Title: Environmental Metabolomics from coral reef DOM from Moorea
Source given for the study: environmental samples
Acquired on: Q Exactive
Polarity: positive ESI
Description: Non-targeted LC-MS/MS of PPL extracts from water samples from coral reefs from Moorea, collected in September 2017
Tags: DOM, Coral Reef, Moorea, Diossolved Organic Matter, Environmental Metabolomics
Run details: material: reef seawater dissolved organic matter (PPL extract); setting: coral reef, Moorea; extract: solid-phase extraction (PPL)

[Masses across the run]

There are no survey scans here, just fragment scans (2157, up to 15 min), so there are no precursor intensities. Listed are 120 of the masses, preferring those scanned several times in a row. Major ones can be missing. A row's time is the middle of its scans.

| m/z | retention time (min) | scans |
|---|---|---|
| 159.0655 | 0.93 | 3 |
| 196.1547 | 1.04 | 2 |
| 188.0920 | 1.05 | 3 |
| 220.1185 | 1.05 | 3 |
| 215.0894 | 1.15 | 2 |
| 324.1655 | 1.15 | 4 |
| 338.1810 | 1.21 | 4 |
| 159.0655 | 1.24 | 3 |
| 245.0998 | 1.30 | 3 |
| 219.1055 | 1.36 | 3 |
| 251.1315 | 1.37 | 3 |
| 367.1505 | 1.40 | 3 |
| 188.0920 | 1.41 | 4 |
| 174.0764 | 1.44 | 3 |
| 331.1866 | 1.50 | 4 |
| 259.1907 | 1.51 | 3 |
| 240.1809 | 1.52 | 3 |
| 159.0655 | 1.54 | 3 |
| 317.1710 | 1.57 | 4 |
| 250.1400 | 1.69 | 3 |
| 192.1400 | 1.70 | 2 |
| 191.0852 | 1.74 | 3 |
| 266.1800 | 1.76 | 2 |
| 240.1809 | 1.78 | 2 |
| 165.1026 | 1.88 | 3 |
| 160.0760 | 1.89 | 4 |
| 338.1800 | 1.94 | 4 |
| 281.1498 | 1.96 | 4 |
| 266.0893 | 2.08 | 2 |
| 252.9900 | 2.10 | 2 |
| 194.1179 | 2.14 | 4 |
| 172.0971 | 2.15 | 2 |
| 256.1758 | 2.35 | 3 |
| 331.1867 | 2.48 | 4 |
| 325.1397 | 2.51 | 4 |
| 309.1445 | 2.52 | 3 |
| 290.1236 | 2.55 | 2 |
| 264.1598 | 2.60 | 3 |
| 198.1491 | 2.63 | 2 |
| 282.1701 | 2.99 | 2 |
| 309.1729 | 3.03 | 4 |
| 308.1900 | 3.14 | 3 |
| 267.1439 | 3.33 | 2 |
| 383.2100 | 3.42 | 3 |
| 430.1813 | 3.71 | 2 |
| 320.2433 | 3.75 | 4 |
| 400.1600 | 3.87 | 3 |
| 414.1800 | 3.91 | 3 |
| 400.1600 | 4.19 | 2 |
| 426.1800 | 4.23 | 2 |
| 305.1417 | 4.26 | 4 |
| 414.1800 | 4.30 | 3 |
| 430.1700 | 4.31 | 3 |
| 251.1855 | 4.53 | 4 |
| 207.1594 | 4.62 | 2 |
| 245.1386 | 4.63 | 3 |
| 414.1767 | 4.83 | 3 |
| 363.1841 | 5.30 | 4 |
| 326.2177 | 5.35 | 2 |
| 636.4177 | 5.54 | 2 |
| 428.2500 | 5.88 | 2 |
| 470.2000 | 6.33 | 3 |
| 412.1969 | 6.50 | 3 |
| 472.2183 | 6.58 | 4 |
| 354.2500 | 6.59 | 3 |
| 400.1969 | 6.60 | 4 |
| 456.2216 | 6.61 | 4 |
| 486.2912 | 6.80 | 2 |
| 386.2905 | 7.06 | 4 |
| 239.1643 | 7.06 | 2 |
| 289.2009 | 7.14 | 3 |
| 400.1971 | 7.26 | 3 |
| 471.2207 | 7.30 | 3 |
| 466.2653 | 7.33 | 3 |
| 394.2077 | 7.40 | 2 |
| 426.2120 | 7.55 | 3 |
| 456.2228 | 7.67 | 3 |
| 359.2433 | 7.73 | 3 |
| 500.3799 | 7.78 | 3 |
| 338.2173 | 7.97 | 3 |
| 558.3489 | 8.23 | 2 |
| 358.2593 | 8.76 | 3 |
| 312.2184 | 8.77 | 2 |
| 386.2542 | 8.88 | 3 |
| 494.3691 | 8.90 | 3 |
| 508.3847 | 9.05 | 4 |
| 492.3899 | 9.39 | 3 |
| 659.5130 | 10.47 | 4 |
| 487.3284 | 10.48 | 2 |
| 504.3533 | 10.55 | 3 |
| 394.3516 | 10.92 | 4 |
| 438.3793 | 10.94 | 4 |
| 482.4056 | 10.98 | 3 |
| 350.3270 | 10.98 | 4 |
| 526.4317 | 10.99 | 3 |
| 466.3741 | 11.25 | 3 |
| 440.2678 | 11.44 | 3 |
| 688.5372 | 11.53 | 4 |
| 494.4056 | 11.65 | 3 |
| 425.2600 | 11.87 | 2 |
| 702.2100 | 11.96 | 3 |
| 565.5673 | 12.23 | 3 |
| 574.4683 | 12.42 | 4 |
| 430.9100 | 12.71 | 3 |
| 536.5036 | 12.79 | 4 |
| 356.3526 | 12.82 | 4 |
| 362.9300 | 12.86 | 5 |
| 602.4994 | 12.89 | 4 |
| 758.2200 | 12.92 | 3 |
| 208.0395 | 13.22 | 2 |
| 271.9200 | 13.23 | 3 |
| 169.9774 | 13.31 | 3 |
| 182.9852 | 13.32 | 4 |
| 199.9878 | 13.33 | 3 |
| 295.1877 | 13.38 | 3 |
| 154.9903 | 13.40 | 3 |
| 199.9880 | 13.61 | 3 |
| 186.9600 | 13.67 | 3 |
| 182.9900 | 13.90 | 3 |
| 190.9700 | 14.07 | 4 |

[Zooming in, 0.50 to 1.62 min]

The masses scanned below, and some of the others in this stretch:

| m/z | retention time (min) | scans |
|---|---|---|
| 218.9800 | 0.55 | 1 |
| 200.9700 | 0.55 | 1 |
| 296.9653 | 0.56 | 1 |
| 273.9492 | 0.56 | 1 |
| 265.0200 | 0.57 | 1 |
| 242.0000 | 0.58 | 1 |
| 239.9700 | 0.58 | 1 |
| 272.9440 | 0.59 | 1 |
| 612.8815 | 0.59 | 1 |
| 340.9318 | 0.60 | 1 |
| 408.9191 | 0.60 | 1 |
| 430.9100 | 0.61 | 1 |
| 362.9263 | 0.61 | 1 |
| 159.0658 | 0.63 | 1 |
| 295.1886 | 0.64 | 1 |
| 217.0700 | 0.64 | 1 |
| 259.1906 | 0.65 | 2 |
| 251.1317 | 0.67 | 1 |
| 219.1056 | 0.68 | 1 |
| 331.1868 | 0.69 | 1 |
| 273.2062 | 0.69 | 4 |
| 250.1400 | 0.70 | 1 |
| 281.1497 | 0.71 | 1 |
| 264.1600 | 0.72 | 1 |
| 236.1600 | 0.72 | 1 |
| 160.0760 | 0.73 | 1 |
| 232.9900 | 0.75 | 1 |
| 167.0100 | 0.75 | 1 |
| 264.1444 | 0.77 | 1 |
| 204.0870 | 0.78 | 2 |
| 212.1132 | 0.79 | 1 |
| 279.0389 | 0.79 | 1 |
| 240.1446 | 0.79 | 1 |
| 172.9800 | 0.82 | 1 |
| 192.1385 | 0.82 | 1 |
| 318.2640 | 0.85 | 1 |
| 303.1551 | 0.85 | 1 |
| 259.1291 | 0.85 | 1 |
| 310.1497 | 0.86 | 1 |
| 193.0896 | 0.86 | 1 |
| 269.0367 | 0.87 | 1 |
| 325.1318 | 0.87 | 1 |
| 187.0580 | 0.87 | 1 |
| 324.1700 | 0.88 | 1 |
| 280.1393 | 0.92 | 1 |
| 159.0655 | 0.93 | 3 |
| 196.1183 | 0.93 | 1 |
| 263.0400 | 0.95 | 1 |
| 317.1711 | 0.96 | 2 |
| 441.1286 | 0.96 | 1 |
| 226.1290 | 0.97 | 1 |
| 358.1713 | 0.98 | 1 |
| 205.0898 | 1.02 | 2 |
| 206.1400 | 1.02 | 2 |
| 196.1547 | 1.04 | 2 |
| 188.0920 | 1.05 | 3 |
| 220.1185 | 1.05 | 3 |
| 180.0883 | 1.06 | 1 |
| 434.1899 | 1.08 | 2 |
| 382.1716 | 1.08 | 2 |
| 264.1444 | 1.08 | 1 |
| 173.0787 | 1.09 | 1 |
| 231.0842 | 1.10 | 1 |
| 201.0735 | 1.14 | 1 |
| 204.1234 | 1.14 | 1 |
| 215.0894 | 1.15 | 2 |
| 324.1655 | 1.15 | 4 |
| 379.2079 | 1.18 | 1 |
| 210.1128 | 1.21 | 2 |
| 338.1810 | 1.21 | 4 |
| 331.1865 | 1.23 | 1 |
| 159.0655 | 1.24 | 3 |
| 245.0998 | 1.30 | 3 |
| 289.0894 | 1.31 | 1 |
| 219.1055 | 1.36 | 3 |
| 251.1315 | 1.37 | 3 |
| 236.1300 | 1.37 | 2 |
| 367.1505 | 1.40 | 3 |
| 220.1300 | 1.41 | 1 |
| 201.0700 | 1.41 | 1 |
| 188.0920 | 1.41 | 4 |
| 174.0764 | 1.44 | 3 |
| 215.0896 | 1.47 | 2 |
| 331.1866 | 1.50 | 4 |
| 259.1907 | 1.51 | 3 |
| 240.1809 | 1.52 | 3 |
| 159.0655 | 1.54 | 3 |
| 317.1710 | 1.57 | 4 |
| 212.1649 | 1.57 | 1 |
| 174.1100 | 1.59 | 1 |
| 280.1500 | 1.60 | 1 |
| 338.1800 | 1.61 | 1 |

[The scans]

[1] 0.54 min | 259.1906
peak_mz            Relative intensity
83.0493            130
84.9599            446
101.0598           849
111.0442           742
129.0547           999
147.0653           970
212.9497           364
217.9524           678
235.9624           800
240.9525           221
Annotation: [M+H]+ of C14H26O4; a weak lead is dibutyladipate, CCCCOC(=O)CCCCC(=O)OCCCC or something close to it. Estimated probability 0.65. Class: Fatty Acyls.
Ranked candidates for C14H26O4 [M+H]+:
0.38 dibutyladipate, CCCCOC(=O)CCCCC(=O)OCCCC
0.10 6-octoxy-6-oxohexanoic acid, CCCCCCCCOC(=O)CCCCC(=O)O
0.06 Diisobutyl adipate, CC(C)COC(=O)CCCCC(=O)OCC(C)C
0.46 none of these
Assigned peaks:
83.0493 = C5H7O+
101.0598 = C5H9O2+
111.0442 = C6H7O2+
129.0547 = C6H9O3+
147.0653 = C6H11O4+

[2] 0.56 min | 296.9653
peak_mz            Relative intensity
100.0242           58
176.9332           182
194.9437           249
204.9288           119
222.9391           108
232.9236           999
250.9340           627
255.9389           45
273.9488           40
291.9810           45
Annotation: Reads as inorganic or metal-containing ion. Estimated probability 0.80.

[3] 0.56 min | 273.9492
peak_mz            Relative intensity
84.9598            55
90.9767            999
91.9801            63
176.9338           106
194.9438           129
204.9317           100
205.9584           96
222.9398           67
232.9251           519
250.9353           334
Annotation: Reads as inorganic or metal-containing ion. Estimated probability 0.80.

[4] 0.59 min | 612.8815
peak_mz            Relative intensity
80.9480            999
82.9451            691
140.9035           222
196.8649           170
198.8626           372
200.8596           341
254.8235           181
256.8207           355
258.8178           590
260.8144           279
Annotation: Reads as inorganic or metal-containing ion. Estimated probability 0.80.

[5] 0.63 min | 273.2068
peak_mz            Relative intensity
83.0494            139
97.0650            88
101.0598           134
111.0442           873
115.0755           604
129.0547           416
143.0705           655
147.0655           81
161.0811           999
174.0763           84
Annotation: Ion C15H29O4+, likely [M+H]+ of C15H28O4; structure open. Estimated probability 0.97. Class: Fatty Acyls.
Assigned peaks:
83.0494 = C5H7O+
97.0650 = C6H9O+
101.0598 = C5H9O2+
111.0442 = C6H7O2+
115.0755 = C6H11O2+
129.0547 = C6H9O3+
143.0705 = C7H11O3+
147.0655 = C6H11O4+
161.0811 = C7H13O4+

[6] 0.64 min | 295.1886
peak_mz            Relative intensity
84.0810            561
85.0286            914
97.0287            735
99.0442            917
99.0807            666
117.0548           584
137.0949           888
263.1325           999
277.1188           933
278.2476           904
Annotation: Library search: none. Formula: undetermined. Low-mass fragments fit 117.0548 C5H9O3+, 99.0807 C6H11O+, 99.0442 C5H7O2+, 85.0286 C4H5O2+, 84.0810 C5H10N+.

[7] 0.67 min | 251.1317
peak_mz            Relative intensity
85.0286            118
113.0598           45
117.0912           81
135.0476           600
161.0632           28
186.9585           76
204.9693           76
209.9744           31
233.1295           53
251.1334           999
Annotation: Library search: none. Formula candidates: C11H23O4S+ 0.15. Low-mass fragments fit 117.0912 C6H13O2+.

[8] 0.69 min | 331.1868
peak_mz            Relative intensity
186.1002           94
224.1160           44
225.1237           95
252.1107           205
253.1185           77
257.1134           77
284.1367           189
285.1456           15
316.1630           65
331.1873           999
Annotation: Ion C15H27N2O6+, likely [M+H]+ of C15H26N2O6; structure open. Estimated probability 0.80. Class: Carboxylic acids and derivatives.
Ranked candidates for C15H26N2O6 [M+H]+:
0.11 CN=C1CC(O)(CO)CC(NC(C(=O)OC)C(C)OC)=C1OC (in silico)
0.89 none of these
Assigned peaks:
224.1160 = C11H16N2O3+•
225.1237 = C11H17N2O3+
252.1107 = C12H16N2O4+•
253.1185 = C12H17N2O4+
257.1134 = C11H17N2O5+ (C4H10O lost)
284.1367 = C13H20N2O5+•
285.1456 = C13H21N2O5+ (C2H6O lost)
316.1630 = C14H24N2O6+•
331.1873 = C15H27N2O6+ precursor

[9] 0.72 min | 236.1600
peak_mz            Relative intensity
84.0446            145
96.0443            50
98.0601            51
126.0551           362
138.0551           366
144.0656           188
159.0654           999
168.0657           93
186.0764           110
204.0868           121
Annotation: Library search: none. Formula: undetermined.

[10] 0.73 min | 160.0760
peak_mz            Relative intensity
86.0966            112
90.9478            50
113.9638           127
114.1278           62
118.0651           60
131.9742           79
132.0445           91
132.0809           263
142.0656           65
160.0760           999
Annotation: Composition C10H10NO+; not identified further. Estimated probability 0.99.
Assigned peaks:
118.0651 = C8H8N+ (C2H2O lost)
132.0445 = C8H6NO+ (C2H4 lost)
132.0809 = C9H10N+ (CO lost)
142.0656 = C10H8N+ (H2O lost)
160.0760 = C10H10NO+ precursor

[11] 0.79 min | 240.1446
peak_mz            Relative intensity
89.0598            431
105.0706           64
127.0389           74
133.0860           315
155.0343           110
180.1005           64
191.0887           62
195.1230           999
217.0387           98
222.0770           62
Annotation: Composition C9H22NO6+; not identified further. Estimated probability 0.96.
Assigned peaks:
89.0598 = C4H9O2+
105.0706 = C8H9+
127.0389 = C6H7O3+
133.0860 = C6H13O3+
195.1230 = C8H19O5+ (CH3NO lost)

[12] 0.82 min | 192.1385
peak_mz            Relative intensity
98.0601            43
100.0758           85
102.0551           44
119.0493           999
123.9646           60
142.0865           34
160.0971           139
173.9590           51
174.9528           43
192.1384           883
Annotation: Composition C12H18NO+; not identified further. Estimated probability 1.00. Class: Benzene and substituted derivatives.
Assigned peaks:
98.0601 = C5H8NO+ (C7H10 lost)
100.0758 = C5H10NO+ (C7H8 lost)
119.0493 = C8H7O+ (C4H11N lost)
192.1384 = C12H18NO+ precursor

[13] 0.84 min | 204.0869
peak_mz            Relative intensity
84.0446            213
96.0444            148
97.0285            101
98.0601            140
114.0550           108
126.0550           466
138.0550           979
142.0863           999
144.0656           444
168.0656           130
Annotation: Likely N-acetylglucosamine, CC(=O)NC1C(O)OC(CO)C(O)C1O or a close isomer (C8H15NO6, [M+H-H2O]+). Estimated probability 0.74. Class: Organooxygen compounds.
Ranked candidates for C8H15NO6 [M+H-H2O]+:
0.44 N-acetylglucosamine, CC(=O)NC1C(O)OC(CO)C(O)C1O
0.05 N-Acetyl-D-Mannosamine, CC(=O)NC(C=O)C(O)C(O)C(O)CO
0.51 none of these
Assigned peaks:
84.0446 = C4H6NO+
96.0444 = C5H6NO+
97.0285 = C5H5O2+
98.0601 = C5H8NO+
114.0550 = C5H8NO2+ (C3H6O3 lost)
126.0550 = C6H8NO2+ (C2H6O3 lost)
138.0550 = C7H8NO2+
142.0863 = C7H12NO2+ (CH2O3 lost)
144.0656 = C6H10NO3+ (C2H4O2 lost)
168.0656 = C8H10NO3+ (2 H2O lost)

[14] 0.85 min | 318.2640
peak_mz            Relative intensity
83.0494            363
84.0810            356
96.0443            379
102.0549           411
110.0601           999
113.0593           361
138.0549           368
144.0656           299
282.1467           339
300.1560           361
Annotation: Ion formula probably C17H36NO4+. Estimated probability 0.54.
Assigned peaks:
83.0494 = C5H7O+
84.0810 = C5H10N+
96.0443 = C5H6NO+
102.0549 = C4H8NO2+
110.0601 = C6H8NO+
113.0593 = C6H9O2+
144.0656 = C6H10NO3+

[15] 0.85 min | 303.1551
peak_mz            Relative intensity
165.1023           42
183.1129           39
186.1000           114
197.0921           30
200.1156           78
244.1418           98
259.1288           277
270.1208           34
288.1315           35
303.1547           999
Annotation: Composition C13H23N2O6+; not identified further. Estimated probability 1.00. Class: Carboxylic acids and derivatives.
Assigned peaks:
165.1023 = C9H13N2O+
183.1129 = C9H15N2O2+
197.0921 = C9H13N2O3+
259.1288 = C11H19N2O5+ (C2H4O lost)
270.1208 = C12H18N2O5+•
288.1315 = C12H20N2O6+•
303.1547 = C13H23N2O6+ precursor

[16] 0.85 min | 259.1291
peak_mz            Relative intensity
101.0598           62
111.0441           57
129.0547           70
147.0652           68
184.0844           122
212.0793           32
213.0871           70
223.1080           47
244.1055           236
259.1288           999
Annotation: Composition C11H19N2O5+; not identified further. Estimated probability 1.00.
Assigned peaks:
101.0598 = C5H9O2+
111.0441 = C6H7O2+
129.0547 = C6H9O3+
147.0652 = C6H11O4+
184.0844 = C8H12N2O3+•
212.0793 = C9H12N2O4+•
213.0871 = C9H13N2O4+ (C2H6O lost)
223.1080 = C11H15N2O3+ (2 H2O lost)
244.1055 = C10H16N2O5+•
259.1288 = C11H19N2O5+ precursor

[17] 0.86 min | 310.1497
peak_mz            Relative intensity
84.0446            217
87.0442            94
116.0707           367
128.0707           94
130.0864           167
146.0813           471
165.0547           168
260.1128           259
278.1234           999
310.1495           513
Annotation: Composition C12H24NO8+; not identified further. Estimated probability 1.00. Class: Organooxygen compounds.
Assigned peaks:
84.0446 = C4H6NO+
87.0442 = C4H7O2+
116.0707 = C5H10NO2+
128.0707 = C6H10NO2+
130.0864 = C6H12NO2+
146.0813 = C6H12NO3+
165.0547 = C9H9O3+
260.1128 = C11H18NO6+
278.1234 = C11H20NO7+ (CH4O lost)
310.1495 = C12H24NO8+ precursor

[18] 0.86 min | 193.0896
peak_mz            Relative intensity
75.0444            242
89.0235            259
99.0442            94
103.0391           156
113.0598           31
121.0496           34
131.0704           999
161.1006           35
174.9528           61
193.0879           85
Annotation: Ion C8H17O3S+, likely [M]+ of C8H17O3S; structure open. Estimated probability 0.73.
Ranked candidates for C8H17O3S [M]+:
0.12 COC(=O)C(O)CCC[S+](C)C (in silico)
0.03 COC(=O)C(CC[S+](C)C)OC (in silico)
0.85 none of these
Assigned peaks:
75.0444 = C3H7O2+
89.0235 = C3H5O3+
99.0442 = C5H7O2+
103.0391 = C4H7O3+ (C4H10S lost)
131.0704 = C6H11O3+ (C2H6S lost)
193.0879 = C8H17O3S+ precursor

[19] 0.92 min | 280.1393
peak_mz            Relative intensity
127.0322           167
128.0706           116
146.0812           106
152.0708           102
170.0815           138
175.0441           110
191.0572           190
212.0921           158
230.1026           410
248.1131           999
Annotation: Ion C11H22NO7+, likely [M+H]+ of C11H21NO7; structure open. Estimated probability 0.96. Class: Organooxygen compounds.
Assigned peaks:
128.0706 = C6H10NO2+
146.0812 = C6H12NO3+
152.0708 = C8H10NO2+
170.0815 = C8H12NO3+
212.0921 = C10H14NO4+
230.1026 = C10H16NO5+
248.1131 = C10H18NO6+ (CH4O lost)

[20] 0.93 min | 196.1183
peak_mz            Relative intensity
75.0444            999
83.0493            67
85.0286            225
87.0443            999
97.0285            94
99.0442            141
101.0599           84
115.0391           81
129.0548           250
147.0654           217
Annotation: Ion C7H18NO5+, likely [M+NH4]+ of C7H14O5; structure open. Estimated probability 0.97. Class: Organooxygen compounds.
Ranked candidates for C7H14O5 [M+NH4]+:
0.04 2-(dimethoxymethyl)oxolane-3,4-diol, COC(OC)C1OCC(O)C1O
0.03 5-(hydroxymethyl)-2,4-dimethoxyoxolan-3-ol, COC1OC(CO)C(OC)C1O
0.03 2-(hydroxymethyl)-4,5-dimethoxyoxolan-3-ol, COC1OC(CO)C(O)C1OC
0.90 none of these
Assigned peaks:
75.0444 = C3H7O2+
83.0493 = C5H7O+
85.0286 = C4H5O2+
87.0443 = C4H7O2+
97.0285 = C5H5O2+
99.0442 = C5H7O2+
101.0599 = C5H9O2+
115.0391 = C5H7O3+
129.0548 = C6H9O3+
147.0654 = C6H11O4+

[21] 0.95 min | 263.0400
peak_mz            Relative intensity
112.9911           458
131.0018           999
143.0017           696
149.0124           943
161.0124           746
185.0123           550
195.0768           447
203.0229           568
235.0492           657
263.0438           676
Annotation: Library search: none. Formula: undetermined.

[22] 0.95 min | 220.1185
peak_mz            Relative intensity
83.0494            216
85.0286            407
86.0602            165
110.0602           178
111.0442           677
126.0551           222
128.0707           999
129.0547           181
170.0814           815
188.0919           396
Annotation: Ion C9H18NO5+, likely [M+H]+ of C9H17NO5; structure open. Estimated probability 0.99. Class: Organooxygen compounds.
Assigned peaks:
83.0494 = C5H7O+
85.0286 = C4H5O2+
86.0602 = C4H8NO+
110.0602 = C6H8NO+
111.0442 = C6H7O2+
126.0551 = C6H8NO2+
128.0707 = C6H10NO2+ (C3H8O3 lost)
129.0547 = C6H9O3+ (C3H9NO2 lost)
170.0814 = C8H12NO3+
188.0919 = C8H14NO4+ (CH4O lost)

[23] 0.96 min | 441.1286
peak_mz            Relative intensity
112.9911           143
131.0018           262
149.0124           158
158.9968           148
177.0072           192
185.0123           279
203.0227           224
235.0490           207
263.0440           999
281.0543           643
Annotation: Reads as metal adduct ion. Estimated probability 0.80.

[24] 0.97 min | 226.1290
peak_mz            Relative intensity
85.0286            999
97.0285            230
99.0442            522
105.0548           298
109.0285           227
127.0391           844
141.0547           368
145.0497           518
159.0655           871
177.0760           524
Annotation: Ion C8H20NO6+, likely [M+NH4]+ of C8H16O6; structure open. Estimated probability 1.00. Class: Organooxygen compounds.
Assigned peaks:
85.0286 = C4H5O2+
97.0285 = C5H5O2+
99.0442 = C5H7O2+
105.0548 = C4H9O3+
109.0285 = C6H5O2+
127.0391 = C6H7O3+
141.0547 = C7H9O3+
145.0497 = C6H9O4+
159.0655 = C7H11O4+
177.0760 = C7H13O5+

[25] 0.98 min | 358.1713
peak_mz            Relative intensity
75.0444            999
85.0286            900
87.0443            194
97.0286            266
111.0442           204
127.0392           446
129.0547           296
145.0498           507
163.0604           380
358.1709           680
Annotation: Ion C13H28NO10+, likely [M+NH4]+ of C13H24O10; structure open. Estimated probability 1.00. Class: Organooxygen compounds.
Assigned peaks:
75.0444 = C3H7O2+
85.0286 = C4H5O2+
87.0443 = C4H7O2+
97.0286 = C5H5O2+
111.0442 = C6H7O2+
127.0392 = C6H7O3+
129.0547 = C6H9O3+
145.0498 = C6H9O4+
163.0604 = C6H11O5+
358.1709 = C13H28NO10+ precursor

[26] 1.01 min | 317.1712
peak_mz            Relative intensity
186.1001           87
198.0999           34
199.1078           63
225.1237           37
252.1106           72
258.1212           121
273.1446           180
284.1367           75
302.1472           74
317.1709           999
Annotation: Ion C14H25N2O6+, likely [M+H]+ of C14H24N2O6; structure open. Estimated probability 0.99. Class: Carboxylic acids and derivatives.
Assigned peaks:
198.0999 = C9H14N2O3+•
199.1078 = C9H15N2O3+
225.1237 = C11H17N2O3+ (C3H8O3 lost)
252.1106 = C12H16N2O4+•
258.1212 = C11H18N2O5+•
273.1446 = C12H21N2O5+ (C2H4O lost)
284.1367 = C13H20N2O5+•
302.1472 = C13H22N2O6+•
317.1709 = C14H25N2O6+ precursor

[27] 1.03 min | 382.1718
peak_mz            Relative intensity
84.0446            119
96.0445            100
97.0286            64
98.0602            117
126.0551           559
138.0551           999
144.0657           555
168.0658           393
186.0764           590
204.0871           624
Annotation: Ion C15H28NO10+, likely [M+H]+ of C15H27NO10; structure open. Estimated probability 0.99. Class: Organooxygen compounds.
Assigned peaks:
84.0446 = C4H6NO+
96.0445 = C5H6NO+
97.0286 = C5H5O2+
98.0602 = C5H8NO+
126.0551 = C6H8NO2+
138.0551 = C7H8NO2+
144.0657 = C6H10NO3+
168.0658 = C8H10NO3+
186.0764 = C8H12NO4+
204.0871 = C8H14NO5+

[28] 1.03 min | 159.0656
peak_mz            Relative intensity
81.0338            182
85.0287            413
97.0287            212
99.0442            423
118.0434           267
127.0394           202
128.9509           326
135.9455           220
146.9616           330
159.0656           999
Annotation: Composition C7H11O4+; not identified further. May be an in-source fragment. Estimated probability 0.97.
Assigned peaks:
81.0338 = C5H5O+ (C2H6O3 lost)
85.0287 = C4H5O2+ (C3H6O2 lost)
97.0287 = C5H5O2+ (C2H6O2 lost)
99.0442 = C5H7O2+ (C2H4O2 lost)
127.0394 = C6H7O3+ (CH4O lost)
159.0656 = C7H11O4+ precursor

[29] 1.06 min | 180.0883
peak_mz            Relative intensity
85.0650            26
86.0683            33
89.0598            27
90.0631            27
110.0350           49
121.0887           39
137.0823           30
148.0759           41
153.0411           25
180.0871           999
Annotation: Composition C7H10N5O+; not identified further. This scan alone may not settle the call.

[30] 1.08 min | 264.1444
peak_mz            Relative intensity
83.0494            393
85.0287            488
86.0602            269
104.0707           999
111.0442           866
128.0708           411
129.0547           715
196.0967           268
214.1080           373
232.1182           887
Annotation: Composition C11H22NO6+; not identified further. Estimated probability 0.91.
Assigned peaks:
83.0494 = C5H7O+
85.0287 = C4H5O2+
86.0602 = C4H8NO+
104.0707 = C4H10NO2+
111.0442 = C6H7O2+
128.0708 = C6H10NO2+
129.0547 = C6H9O3+
196.0967 = C10H14NO3+
214.1080 = C10H16NO4+
232.1182 = C10H18NO5+ (CH4O lost)

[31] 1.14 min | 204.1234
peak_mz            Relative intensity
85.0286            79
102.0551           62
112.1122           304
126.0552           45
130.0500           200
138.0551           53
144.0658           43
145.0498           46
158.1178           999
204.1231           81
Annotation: Composition C9H18NO4+; not identified further. Estimated probability 1.00. Class: Carboxylic acids and derivatives.
Assigned peaks:
85.0286 = C4H5O2+
102.0551 = C4H8NO2+
112.1122 = C7H14N+ (C2H4O4 lost)
126.0552 = C6H8NO2+
130.0500 = C5H8NO3+ (C4H10O lost)
138.0551 = C7H8NO2+
144.0658 = C6H10NO3+ (C3H8O lost)
145.0498 = C6H9O4+ (C3H9N lost)
158.1178 = C8H16NO2+ (CH2O2 lost)
204.1231 = C9H18NO4+ precursor

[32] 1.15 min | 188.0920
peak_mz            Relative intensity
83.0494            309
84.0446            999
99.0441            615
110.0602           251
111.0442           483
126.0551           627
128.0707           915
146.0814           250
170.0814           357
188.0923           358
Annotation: Composition C8H14NO4+; not identified further. Estimated probability 1.00. Class: Organooxygen compounds. May be an in-source fragment.
Assigned peaks:
83.0494 = C5H7O+
84.0446 = C4H6NO+
99.0441 = C5H7O2+ (C3H7NO2 lost)
110.0602 = C6H8NO+ (C2H6O3 lost)
111.0442 = C6H7O2+ (C2H7NO2 lost)
126.0551 = C6H8NO2+ (C2H6O2 lost)
128.0707 = C6H10NO2+ (C2H4O2 lost)
146.0814 = C6H12NO3+ (C2H2O lost)
170.0814 = C8H12NO3+ (H2O lost)
188.0923 = C8H14NO4+ precursor

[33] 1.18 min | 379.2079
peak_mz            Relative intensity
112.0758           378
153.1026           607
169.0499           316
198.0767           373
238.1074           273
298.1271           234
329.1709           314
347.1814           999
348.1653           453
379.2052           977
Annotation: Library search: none. Formula candidates: C16H31N2O8+ 0.27. Losses from the precursor: CH5N to 348.1653, CH4O to 347.1814. Low-mass fragments fit 169.0499 C8H9O4+, 153.1026 C8H13N2O+, 112.0758 C6H10NO+.

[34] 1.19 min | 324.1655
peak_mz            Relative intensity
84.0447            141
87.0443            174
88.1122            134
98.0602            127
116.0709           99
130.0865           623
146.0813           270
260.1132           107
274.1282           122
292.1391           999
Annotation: Composition C13H26NO8+; not identified further. Estimated probability 1.00. Class: Organooxygen compounds.
Assigned peaks:
84.0447 = C4H6NO+
87.0443 = C4H7O2+
88.1122 = C5H14N+
98.0602 = C5H8NO+
116.0709 = C5H10NO2+
130.0865 = C6H12NO2+
146.0813 = C6H12NO3+
260.1132 = C11H18NO6+
274.1282 = C12H20NO6+
292.1391 = C12H22NO7+ (CH4O lost)

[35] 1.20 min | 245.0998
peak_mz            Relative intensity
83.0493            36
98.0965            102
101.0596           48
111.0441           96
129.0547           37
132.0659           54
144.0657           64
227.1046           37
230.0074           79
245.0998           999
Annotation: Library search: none. Formula: undetermined. Low-mass fragments fit 101.0596 C5H9O2+, 98.0965 C6H12N+, 83.0493 C5H7O+.

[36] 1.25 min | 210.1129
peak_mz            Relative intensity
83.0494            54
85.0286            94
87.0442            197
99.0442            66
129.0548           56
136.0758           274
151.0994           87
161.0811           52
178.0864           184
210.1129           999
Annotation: Composition C11H16NO3+; not identified further. Estimated probability 0.99.
Assigned peaks:
83.0494 = C5H7O+
85.0286 = C4H5O2+
87.0442 = C4H7O2+
99.0442 = C5H7O2+
129.0548 = C6H9O3+ (C5H7N lost)
136.0758 = C8H10NO+ (C3H6O2 lost)
151.0994 = C9H13NO+•
178.0864 = C10H12NO2+ (CH4O lost)
210.1129 = C11H16NO3+ precursor

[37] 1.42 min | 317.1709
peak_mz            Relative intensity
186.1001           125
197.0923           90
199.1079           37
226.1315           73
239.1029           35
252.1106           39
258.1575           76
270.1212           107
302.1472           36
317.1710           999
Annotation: Ion C14H25N2O6+, likely [M+H]+ of C14H24N2O6; structure open. Estimated probability 1.00. Class: Carboxylic acids and derivatives.
Assigned peaks:
197.0923 = C9H13N2O3+
199.1079 = C9H15N2O3+
226.1315 = C11H18N2O3+•
239.1029 = C11H15N2O4+
252.1106 = C12H16N2O4+•
270.1212 = C12H18N2O5+•
302.1472 = C13H22N2O6+•
317.1710 = C14H25N2O6+ precursor

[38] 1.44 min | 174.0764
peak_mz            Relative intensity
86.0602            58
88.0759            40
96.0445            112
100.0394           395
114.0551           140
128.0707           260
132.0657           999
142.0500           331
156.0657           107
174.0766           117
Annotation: Ion C7H12NO4+, likely [M+H]+ of C7H11NO4; structure open. Estimated probability 0.98.
Assigned peaks:
86.0602 = C4H8NO+ (C3H4O3 lost)
96.0445 = C5H6NO+ (C2H6O3 lost)
100.0394 = C4H6NO2+ (C3H6O2 lost)
114.0551 = C5H8NO2+ (C2H4O2 lost)
128.0707 = C6H10NO2+ (CH2O2 lost)
132.0657 = C5H10NO3+ (C2H2O lost)
142.0500 = C6H8NO3+ (CH4O lost)
156.0657 = C7H10NO3+ (H2O lost)
174.0766 = C7H12NO4+ precursor

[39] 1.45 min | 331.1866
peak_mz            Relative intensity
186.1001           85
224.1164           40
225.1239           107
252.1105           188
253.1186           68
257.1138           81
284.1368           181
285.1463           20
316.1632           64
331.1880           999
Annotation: Ion C15H27N2O6+, likely [M+H]+ of C15H26N2O6; structure open. Estimated probability 0.80. Class: Carboxylic acids and derivatives.
Ranked candidates for C15H26N2O6 [M+H]+:
0.11 CN=C1CC(O)(CO)CC(NC(C(=O)OC)C(C)OC)=C1OC (in silico)
0.89 none of these
Assigned peaks:
224.1164 = C11H16N2O3+•
225.1239 = C11H17N2O3+
252.1105 = C12H16N2O4+•
253.1186 = C12H17N2O4+
257.1138 = C11H17N2O5+ (C4H10O lost)
284.1368 = C13H20N2O5+•
316.1632 = C14H24N2O6+•
331.1880 = C15H27N2O6+ precursor

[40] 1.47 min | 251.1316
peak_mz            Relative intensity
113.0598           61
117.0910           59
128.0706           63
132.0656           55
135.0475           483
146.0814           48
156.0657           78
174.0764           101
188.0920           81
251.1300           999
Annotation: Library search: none. Formula: undetermined. Low-mass fragments fit 117.0910 C6H13O2+.

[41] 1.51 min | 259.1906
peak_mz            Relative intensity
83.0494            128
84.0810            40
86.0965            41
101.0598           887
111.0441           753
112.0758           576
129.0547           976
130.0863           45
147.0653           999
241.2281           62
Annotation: Likely Mono(2-ethylhexyl) adipate, CCCCC(CC)COC(=O)CCCCC(=O)O or a close isomer (C14H26O4, [M+H]+). Estimated probability 0.79. Class: Fatty Acyls.
Ranked candidates for C14H26O4 [M+H]+:
0.19 Mono(2-ethylhexyl) adipate, CCCCC(CC)COC(=O)CCCCC(=O)O
0.04 Diisobutyl adipate, CC(C)COC(=O)CCCCC(=O)OCC(C)C
0.77 none of these
Assigned peaks:
83.0494 = C5H7O+
101.0598 = C5H9O2+
111.0441 = C6H7O2+
129.0547 = C6H9O3+
147.0653 = C6H11O4+

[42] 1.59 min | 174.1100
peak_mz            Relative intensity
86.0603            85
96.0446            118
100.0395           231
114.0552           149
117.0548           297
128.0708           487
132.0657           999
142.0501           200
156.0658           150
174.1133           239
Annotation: Ion C8H16NO3+, likely [M+H]+ of C8H15NO3; structure open. Estimated probability 0.90.
Assigned peaks:
86.0603 = C4H8NO+ (C4H8O2 lost)
96.0446 = C5H6NO+
100.0395 = C4H6NO2+ (C4H10O lost)
114.0552 = C5H8NO2+ (C3H8O lost)
117.0548 = C5H9O3+ (C3H7N lost)
128.0708 = C6H10NO2+ (C2H6O lost)
132.0657 = C5H10NO3+ (C3H6 lost)
174.1133 = C8H16NO3+ precursor

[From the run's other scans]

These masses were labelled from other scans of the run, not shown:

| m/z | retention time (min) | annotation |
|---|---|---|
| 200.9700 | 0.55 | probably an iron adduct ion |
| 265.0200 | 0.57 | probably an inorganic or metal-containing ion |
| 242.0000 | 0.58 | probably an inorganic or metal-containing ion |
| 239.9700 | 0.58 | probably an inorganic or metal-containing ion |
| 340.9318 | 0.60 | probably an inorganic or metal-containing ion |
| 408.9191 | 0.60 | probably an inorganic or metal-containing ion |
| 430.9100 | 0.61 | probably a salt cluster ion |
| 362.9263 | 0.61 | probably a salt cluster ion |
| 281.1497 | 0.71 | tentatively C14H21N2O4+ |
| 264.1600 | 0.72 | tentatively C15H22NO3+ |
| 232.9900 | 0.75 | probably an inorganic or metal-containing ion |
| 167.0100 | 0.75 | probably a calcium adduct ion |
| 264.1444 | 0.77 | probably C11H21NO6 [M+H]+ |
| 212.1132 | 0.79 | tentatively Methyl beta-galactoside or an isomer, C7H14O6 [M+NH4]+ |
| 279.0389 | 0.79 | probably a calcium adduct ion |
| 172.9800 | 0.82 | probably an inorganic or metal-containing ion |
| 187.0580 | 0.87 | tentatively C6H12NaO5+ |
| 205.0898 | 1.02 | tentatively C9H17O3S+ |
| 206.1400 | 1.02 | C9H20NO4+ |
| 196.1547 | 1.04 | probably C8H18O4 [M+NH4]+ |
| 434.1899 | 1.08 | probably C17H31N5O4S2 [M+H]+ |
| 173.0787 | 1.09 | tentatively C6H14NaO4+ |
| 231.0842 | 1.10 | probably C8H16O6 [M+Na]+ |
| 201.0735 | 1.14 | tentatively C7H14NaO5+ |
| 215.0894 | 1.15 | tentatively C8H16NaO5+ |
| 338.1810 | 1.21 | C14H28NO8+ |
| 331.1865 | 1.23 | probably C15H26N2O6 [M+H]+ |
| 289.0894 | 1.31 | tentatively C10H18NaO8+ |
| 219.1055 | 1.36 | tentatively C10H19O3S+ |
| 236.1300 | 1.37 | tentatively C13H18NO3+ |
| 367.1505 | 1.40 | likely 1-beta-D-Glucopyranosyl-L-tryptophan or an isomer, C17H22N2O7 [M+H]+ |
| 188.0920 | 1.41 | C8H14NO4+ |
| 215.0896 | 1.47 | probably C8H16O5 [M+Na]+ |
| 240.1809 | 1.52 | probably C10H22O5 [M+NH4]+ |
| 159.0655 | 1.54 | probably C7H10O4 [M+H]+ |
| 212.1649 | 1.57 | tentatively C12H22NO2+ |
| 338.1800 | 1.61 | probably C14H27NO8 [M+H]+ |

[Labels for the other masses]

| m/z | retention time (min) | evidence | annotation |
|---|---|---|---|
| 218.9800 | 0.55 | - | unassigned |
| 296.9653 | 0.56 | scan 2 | probably an inorganic or metal-containing ion |
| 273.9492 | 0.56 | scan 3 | probably an inorganic or metal-containing ion |
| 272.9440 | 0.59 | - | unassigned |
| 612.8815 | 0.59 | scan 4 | probably an inorganic or metal-containing ion |
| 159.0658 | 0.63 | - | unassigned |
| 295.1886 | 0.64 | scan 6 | unassigned |
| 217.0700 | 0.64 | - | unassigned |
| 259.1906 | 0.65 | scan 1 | tentatively dibutyladipate or an isomer, C14H26O4 [M+H]+, usually a lab contaminant |
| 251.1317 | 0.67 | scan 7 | unassigned |
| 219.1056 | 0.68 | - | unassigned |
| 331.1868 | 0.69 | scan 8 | probably C15H26N2O6 [M+H]+ |
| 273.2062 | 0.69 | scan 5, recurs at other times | probably C15H28O4 [M+H]+ (perhaps background, or a peak's tail) |
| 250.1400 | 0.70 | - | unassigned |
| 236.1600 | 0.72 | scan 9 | unassigned |
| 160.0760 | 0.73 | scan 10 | C10H10NO+ |
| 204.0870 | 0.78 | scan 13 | likely N-acetylglucosamine or an isomer, C8H15NO6 [M+H-H2O]+ |
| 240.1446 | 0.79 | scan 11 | C9H22NO6+ |
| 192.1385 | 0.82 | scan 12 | C12H18NO+ |
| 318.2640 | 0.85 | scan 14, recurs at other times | tentatively C17H36NO4+ (perhaps background, or a peak's tail) |
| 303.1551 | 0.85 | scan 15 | C13H23N2O6+ |
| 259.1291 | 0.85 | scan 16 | C11H19N2O5+ |
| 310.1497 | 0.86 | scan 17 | C12H24NO8+ |
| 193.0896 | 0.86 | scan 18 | probably C8H17O3S [M]+ |
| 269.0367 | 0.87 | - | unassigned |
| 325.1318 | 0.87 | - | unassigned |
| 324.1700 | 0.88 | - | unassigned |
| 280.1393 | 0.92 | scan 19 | probably C11H21NO7 [M+H]+ |
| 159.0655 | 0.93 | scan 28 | C7H11O4+ |
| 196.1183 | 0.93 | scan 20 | probably C7H14O5 [M+NH4]+ |
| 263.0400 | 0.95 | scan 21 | unassigned |
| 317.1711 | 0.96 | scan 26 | probably C14H24N2O6 [M+H]+ |
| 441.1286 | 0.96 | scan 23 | probably a metal adduct ion |
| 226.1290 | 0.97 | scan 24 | probably C8H16O6 [M+NH4]+ |
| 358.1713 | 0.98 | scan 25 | probably C13H24O10 [M+NH4]+ |
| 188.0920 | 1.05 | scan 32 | C8H14NO4+ |
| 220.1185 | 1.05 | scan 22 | probably C9H17NO5 [M+H]+ |
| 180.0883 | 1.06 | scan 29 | probably C7H10N5O+ |
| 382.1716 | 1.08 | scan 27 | probably C15H27NO10 [M+H]+ |
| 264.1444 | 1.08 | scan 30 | C11H22NO6+ |
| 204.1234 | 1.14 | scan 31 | C9H18NO4+ |
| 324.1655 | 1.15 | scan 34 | C13H26NO8+ |
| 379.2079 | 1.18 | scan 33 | unassigned |
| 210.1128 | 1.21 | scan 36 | C11H16NO3+ |
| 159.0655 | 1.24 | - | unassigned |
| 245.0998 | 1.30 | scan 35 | unassigned |
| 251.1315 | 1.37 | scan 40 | unassigned |
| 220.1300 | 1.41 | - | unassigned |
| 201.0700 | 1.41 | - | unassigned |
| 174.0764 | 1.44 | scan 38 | probably C7H11NO4 [M+H]+ |
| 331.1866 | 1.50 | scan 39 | probably C15H26N2O6 [M+H]+ |
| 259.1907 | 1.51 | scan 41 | likely Mono(2-ethylhexyl) adipate or an isomer, C14H26O4 [M+H]+, usually a lab contaminant |
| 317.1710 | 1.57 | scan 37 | probably C14H24N2O6 [M+H]+ |
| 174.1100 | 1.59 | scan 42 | probably C8H15NO3 [M+H]+ |
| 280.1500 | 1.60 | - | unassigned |